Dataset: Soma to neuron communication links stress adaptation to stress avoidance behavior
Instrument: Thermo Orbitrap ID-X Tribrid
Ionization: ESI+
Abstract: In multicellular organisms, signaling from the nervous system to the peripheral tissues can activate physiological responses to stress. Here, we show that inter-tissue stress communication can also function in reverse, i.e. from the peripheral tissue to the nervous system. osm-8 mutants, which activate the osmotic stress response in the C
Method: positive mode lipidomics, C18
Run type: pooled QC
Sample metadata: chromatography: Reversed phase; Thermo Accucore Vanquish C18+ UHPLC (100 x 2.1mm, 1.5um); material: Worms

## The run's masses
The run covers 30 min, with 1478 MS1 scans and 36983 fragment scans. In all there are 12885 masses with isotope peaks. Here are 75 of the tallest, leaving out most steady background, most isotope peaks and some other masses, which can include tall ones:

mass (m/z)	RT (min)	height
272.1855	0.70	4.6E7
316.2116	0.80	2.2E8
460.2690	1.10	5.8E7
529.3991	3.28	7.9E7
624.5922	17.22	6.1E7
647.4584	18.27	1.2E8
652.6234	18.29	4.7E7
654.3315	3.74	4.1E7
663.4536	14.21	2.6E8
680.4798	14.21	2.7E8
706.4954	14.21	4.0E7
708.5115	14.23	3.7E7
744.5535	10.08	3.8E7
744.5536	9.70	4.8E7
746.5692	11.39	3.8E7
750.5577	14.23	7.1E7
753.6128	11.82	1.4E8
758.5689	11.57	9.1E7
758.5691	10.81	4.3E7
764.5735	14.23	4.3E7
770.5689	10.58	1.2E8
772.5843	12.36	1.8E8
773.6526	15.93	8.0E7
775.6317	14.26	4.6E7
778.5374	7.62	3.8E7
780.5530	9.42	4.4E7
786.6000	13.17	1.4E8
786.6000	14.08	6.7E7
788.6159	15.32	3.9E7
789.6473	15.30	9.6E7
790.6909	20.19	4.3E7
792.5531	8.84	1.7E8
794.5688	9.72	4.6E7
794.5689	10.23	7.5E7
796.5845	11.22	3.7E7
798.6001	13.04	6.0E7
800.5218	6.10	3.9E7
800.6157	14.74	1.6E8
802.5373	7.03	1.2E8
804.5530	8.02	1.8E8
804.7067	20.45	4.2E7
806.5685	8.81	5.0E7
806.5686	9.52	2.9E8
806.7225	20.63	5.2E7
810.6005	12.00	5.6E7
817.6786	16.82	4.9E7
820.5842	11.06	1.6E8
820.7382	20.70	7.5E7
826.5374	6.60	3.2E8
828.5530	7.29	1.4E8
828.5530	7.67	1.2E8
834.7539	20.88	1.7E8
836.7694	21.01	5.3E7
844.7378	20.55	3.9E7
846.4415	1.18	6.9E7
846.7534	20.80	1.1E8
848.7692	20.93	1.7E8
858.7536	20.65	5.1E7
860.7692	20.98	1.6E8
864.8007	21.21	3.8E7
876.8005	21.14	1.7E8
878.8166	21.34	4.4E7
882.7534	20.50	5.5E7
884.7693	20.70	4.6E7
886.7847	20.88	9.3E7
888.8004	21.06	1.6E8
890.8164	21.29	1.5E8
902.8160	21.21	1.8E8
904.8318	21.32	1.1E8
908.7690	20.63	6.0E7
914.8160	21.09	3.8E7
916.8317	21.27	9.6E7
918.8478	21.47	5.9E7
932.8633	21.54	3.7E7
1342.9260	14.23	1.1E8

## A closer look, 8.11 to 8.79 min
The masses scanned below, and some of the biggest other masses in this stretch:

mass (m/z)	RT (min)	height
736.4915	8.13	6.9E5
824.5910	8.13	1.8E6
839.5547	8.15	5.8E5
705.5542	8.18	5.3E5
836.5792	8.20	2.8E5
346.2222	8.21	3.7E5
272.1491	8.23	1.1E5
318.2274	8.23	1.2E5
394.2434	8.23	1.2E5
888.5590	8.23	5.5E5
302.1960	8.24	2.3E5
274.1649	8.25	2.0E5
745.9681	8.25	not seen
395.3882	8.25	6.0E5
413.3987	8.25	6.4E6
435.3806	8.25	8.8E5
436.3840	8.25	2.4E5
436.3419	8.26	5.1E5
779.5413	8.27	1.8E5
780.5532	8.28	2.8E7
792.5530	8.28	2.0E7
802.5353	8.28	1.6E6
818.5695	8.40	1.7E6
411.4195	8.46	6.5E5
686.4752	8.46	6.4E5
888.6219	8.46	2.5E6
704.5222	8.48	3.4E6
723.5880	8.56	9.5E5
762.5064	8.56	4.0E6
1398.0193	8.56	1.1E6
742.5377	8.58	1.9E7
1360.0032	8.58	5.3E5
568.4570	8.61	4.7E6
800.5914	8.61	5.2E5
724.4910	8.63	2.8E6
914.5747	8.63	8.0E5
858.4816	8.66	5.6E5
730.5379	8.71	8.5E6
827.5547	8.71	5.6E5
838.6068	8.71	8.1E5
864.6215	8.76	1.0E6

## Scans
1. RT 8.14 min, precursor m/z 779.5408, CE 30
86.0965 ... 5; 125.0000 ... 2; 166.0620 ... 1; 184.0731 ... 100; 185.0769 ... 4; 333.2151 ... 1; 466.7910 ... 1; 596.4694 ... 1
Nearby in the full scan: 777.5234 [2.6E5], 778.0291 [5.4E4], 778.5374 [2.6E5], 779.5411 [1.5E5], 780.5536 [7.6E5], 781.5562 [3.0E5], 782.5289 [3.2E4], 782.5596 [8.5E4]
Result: Likely the lipid PC 36:6 (C44H76NO8P, [M+H]+). The selected precursor is its M+1 isotope peak. Estimated probability 0.79.

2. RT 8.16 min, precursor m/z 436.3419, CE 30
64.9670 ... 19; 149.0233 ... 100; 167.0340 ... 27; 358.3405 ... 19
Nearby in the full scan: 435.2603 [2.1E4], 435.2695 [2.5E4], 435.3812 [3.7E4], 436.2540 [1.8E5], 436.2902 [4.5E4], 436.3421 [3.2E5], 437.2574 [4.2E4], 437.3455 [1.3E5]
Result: Tentative composition C26H46NO4+. Estimated probability 0.89.
Assigned peaks:
149.0233: C8H5O3+
167.0340: C8H7O4+
Possible structures for C26H42O4 [M+NH4]+ (probability):
Dinonyl phthalate, CCCCCCCCCOC(=O)c1ccccc1C(=O)OCCCCCCCCC, p=18%
Octyl decyl phthalate, CCCCCCCCCCOC(=O)c1ccccc1C(=O)OCCCCCCCC, p=6%
2-octadecoxycarbonylbenzoic acid, CCCCCCCCCCCCCCCCCCOC(=O)c1ccccc1C(=O)O, p=6%
bis(2-ethylheptyl) benzene-1,2-dicarboxylate, CCCCCC(CC)COC(=O)c1ccccc1C(=O)OCC(CC)CCCCC, p=4%
2-(16-methylheptadecan-7-yloxycarbonyl)benzoic acid, CCCCCCC(CCCCCCCCC(C)C)OC(=O)c1ccccc1C(=O)O, p=4%
something else, p=62%

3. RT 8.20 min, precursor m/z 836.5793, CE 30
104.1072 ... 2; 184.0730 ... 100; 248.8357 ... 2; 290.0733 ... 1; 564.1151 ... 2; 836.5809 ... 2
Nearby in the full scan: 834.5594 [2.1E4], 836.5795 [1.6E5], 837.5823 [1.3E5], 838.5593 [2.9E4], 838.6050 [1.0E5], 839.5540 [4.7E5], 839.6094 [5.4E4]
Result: Tentative composition C47H83NO9P+.
Assigned peaks:
184.0730: C5H15NO4P+
836.5809: precursor

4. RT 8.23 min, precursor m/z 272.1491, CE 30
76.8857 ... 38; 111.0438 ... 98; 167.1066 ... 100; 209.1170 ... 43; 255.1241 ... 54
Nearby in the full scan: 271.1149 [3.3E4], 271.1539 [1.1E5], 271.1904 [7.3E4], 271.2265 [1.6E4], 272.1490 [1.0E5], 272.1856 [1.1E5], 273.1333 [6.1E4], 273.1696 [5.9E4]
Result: Tentative composition C13H22NO5+. Estimated probability 0.83. The spectrum may be mixed.
Assigned peaks:
111.0438: C6H7O2+
167.1066: C10H15O2+
209.1170: C12H17O3+ (CH5NO2 lost)

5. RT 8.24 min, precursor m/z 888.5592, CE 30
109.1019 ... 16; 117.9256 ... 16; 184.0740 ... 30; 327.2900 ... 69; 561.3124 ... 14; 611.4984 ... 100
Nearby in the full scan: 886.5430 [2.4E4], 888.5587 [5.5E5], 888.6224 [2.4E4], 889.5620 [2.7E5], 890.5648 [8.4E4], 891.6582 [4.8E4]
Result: Likely the lipid PI 37:5 (C46H79O13P, [M+NH4]+).

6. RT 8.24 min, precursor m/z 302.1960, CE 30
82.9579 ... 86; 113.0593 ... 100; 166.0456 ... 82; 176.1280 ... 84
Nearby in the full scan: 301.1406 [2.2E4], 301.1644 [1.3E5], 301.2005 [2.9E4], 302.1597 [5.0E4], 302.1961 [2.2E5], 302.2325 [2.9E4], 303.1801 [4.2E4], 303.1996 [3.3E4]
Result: Tentative composition C15H28NO5+. Estimated probability 0.90.
Assigned peaks:
113.0593: C6H9O2+
176.1280: C8H18NO3+

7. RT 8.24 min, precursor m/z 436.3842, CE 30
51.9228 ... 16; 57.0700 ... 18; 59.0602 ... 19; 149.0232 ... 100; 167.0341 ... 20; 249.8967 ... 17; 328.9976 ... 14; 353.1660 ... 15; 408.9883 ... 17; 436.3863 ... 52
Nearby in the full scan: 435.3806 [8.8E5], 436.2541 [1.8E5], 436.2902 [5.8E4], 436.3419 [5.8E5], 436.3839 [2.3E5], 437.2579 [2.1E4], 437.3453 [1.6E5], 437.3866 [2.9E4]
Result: Small ions: 59.0602 C2H7N2+, 57.0700 C4H9+. The spectrum may be mixed.

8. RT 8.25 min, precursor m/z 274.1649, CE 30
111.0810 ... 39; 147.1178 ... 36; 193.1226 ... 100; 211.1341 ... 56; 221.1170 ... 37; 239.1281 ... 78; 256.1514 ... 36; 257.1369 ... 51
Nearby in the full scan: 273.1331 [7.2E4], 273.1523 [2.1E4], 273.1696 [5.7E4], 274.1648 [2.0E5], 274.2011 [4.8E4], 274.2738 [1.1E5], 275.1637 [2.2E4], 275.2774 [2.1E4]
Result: Ion C13H24NO5+, likely [M+NH4]+ of C13H20O5; structure open. Estimated probability 0.95.
Assigned peaks:
111.0810: C7H11O+
193.1226: C12H17O2+
221.1170: C13H17O3+ (2 H2O + NH3 lost)
239.1281: C13H19O4+ (H2O + NH3 lost)
257.1369: C13H21O5+ (NH3 lost)

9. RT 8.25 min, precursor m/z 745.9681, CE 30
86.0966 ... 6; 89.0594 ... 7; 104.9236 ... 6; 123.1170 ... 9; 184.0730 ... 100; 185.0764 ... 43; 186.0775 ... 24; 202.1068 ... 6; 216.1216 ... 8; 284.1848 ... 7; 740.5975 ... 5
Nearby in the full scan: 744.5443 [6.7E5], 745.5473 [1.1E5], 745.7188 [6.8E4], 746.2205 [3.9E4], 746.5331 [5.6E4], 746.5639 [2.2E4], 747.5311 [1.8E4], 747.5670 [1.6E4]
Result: Small ions: 123.1170 C9H15+, 89.0594 C4H9O2+, 86.0966 C5H12N+.

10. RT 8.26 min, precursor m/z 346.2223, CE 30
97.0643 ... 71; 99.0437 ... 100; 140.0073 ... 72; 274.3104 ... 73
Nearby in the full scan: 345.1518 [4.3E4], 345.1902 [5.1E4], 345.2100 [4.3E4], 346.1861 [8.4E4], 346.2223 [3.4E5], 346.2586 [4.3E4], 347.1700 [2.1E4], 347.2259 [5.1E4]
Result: Ion formula C17H32NO6+; adduct and structure open. A better scan would help confirm this. Estimated probability 0.91.
Assigned peaks:
97.0643: C6H9O+
99.0437: C5H7O2+

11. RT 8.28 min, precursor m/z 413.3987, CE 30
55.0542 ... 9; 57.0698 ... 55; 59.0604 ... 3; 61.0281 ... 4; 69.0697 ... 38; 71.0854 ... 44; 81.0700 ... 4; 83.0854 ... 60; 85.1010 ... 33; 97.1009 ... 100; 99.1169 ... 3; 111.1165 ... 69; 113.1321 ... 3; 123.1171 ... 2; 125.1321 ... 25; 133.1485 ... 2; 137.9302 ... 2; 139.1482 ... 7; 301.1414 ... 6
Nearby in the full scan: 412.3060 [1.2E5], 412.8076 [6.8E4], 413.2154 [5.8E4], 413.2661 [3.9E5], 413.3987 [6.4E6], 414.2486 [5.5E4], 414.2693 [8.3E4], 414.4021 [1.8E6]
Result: Ion C26H53O3+, likely [M+H]+ of C26H52O3; structure open. Estimated probability 0.98.
Assigned peaks:
55.0542: C4H7+
57.0698: C4H9+
61.0281: C2H5O2+
69.0697: C5H9+
71.0854: C5H11+
83.0854: C6H11+
85.1010: C6H13+
97.1009: C7H13+
111.1165: C8H15+
125.1321: C9H17+
139.1482: C10H19+

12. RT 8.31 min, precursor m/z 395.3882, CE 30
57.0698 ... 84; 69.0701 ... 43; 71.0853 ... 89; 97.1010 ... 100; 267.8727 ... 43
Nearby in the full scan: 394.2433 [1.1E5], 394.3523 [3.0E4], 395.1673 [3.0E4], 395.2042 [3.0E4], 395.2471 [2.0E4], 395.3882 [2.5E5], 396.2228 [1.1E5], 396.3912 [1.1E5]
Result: Elutes with scan 11, and together they fit one molecule, C26H52O3, as [M+H]+ there and [M+H-H2O]+ here. So this ion is probably C26H51O2+.
Assigned peaks:
57.0698: C4H9+
69.0701: C5H9+
71.0853: C5H11+
97.1010: C7H13+

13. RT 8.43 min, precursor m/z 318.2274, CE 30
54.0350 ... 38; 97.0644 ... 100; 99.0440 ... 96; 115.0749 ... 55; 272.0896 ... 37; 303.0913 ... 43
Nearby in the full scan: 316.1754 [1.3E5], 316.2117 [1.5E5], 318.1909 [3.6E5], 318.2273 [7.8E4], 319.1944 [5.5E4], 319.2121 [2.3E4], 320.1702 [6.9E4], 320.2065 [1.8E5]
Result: Tentative composition C16H32NO5+. Estimated probability 0.72. The spectrum may be mixed.
Assigned peaks:
97.0644: C6H9O+
99.0440: C5H7O2+
115.0749: C6H11O2+

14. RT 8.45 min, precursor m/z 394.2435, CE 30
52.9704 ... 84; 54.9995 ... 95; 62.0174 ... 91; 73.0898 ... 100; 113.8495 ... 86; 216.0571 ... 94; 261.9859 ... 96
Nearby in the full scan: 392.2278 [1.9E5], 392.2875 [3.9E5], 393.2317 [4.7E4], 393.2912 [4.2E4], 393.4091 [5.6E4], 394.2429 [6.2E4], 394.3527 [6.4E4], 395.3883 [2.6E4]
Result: Tentative composition C18H36NO8+. This ion alone may not settle the call. Some main peaks are unassigned, so the spectrum may be mixed. The spectrum may be mixed.

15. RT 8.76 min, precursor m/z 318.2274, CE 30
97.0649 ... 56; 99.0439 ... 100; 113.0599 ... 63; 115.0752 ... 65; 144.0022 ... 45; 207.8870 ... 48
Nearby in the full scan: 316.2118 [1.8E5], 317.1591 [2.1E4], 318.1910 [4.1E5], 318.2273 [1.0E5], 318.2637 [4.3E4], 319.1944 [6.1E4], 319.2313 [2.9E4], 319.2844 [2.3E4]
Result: Tentative composition C16H32NO5+. Estimated probability 0.70. The spectrum may be mixed.
Assigned peaks:
97.0649: C6H9O+
99.0439: C5H7O2+
113.0599: C6H9O2+
115.0752: C6H11O2+

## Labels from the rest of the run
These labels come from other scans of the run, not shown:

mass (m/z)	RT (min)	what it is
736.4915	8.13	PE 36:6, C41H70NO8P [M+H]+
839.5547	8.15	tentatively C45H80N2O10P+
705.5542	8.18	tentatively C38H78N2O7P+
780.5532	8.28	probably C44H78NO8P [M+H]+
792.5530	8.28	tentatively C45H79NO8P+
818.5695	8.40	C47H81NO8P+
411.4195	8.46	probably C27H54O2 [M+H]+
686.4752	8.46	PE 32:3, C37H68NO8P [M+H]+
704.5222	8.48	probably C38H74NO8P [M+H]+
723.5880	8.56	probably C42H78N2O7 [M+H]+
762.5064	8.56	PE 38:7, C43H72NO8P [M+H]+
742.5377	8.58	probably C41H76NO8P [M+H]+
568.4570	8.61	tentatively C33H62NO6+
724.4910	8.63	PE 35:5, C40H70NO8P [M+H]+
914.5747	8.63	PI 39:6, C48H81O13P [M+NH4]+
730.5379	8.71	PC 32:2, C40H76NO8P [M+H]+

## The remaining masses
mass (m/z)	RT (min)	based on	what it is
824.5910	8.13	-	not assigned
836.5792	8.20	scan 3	tentatively C47H83NO9P+
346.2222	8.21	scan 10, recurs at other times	probably C17H32NO6+ (perhaps background, or a peak's tail)
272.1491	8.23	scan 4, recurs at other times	tentatively C13H22NO5+ (the spectrum may be mixed) (perhaps background, or a peak's tail)
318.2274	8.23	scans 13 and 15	tentatively C16H32NO5+ (the spectrum may be mixed)
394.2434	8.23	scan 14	tentatively C18H36NO8+ (the spectrum may be mixed)
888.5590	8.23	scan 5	likely PI 37:5, C46H79O13P [M+NH4]+
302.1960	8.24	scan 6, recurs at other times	tentatively C15H28NO5+ (perhaps background, or a peak's tail)
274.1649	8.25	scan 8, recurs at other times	probably C13H20O5 [M+NH4]+ (perhaps background, or a peak's tail)
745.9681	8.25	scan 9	not assigned
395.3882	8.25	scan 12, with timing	probably [M+H-H2O]+ of the molecule that gives 413.3987 (C26H52O3)
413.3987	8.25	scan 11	probably C26H52O3 [M+H]+
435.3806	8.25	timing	probably [M+Na]+ of the molecule that gives 413.3987 (C26H52O3)
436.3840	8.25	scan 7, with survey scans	probably an isotope peak of 435.3806
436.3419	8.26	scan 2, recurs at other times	tentatively C26H46NO4+ (perhaps background, or a peak's tail)
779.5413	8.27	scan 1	perhaps an isotope peak of C44H77NO8P+
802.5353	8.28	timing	probably [M+Na]+ of the molecule that gives 780.5532 (C44H78NO8P)
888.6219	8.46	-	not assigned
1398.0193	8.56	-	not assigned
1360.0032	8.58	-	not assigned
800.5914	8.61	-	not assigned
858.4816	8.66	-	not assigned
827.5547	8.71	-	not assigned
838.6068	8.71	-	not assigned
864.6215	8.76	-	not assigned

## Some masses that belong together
- At 8.25 min, 3 masses probably come from one molecule, C26H52O3: 413.3987 [M+H]+, 435.3806 [M+Na]+ and 395.3882 [M+H-H2O]+.
- At 8.28 min, 2 masses probably come from one molecule, C44H78NO8P: 780.5532 [M+H]+ and 802.5353 [M+Na]+.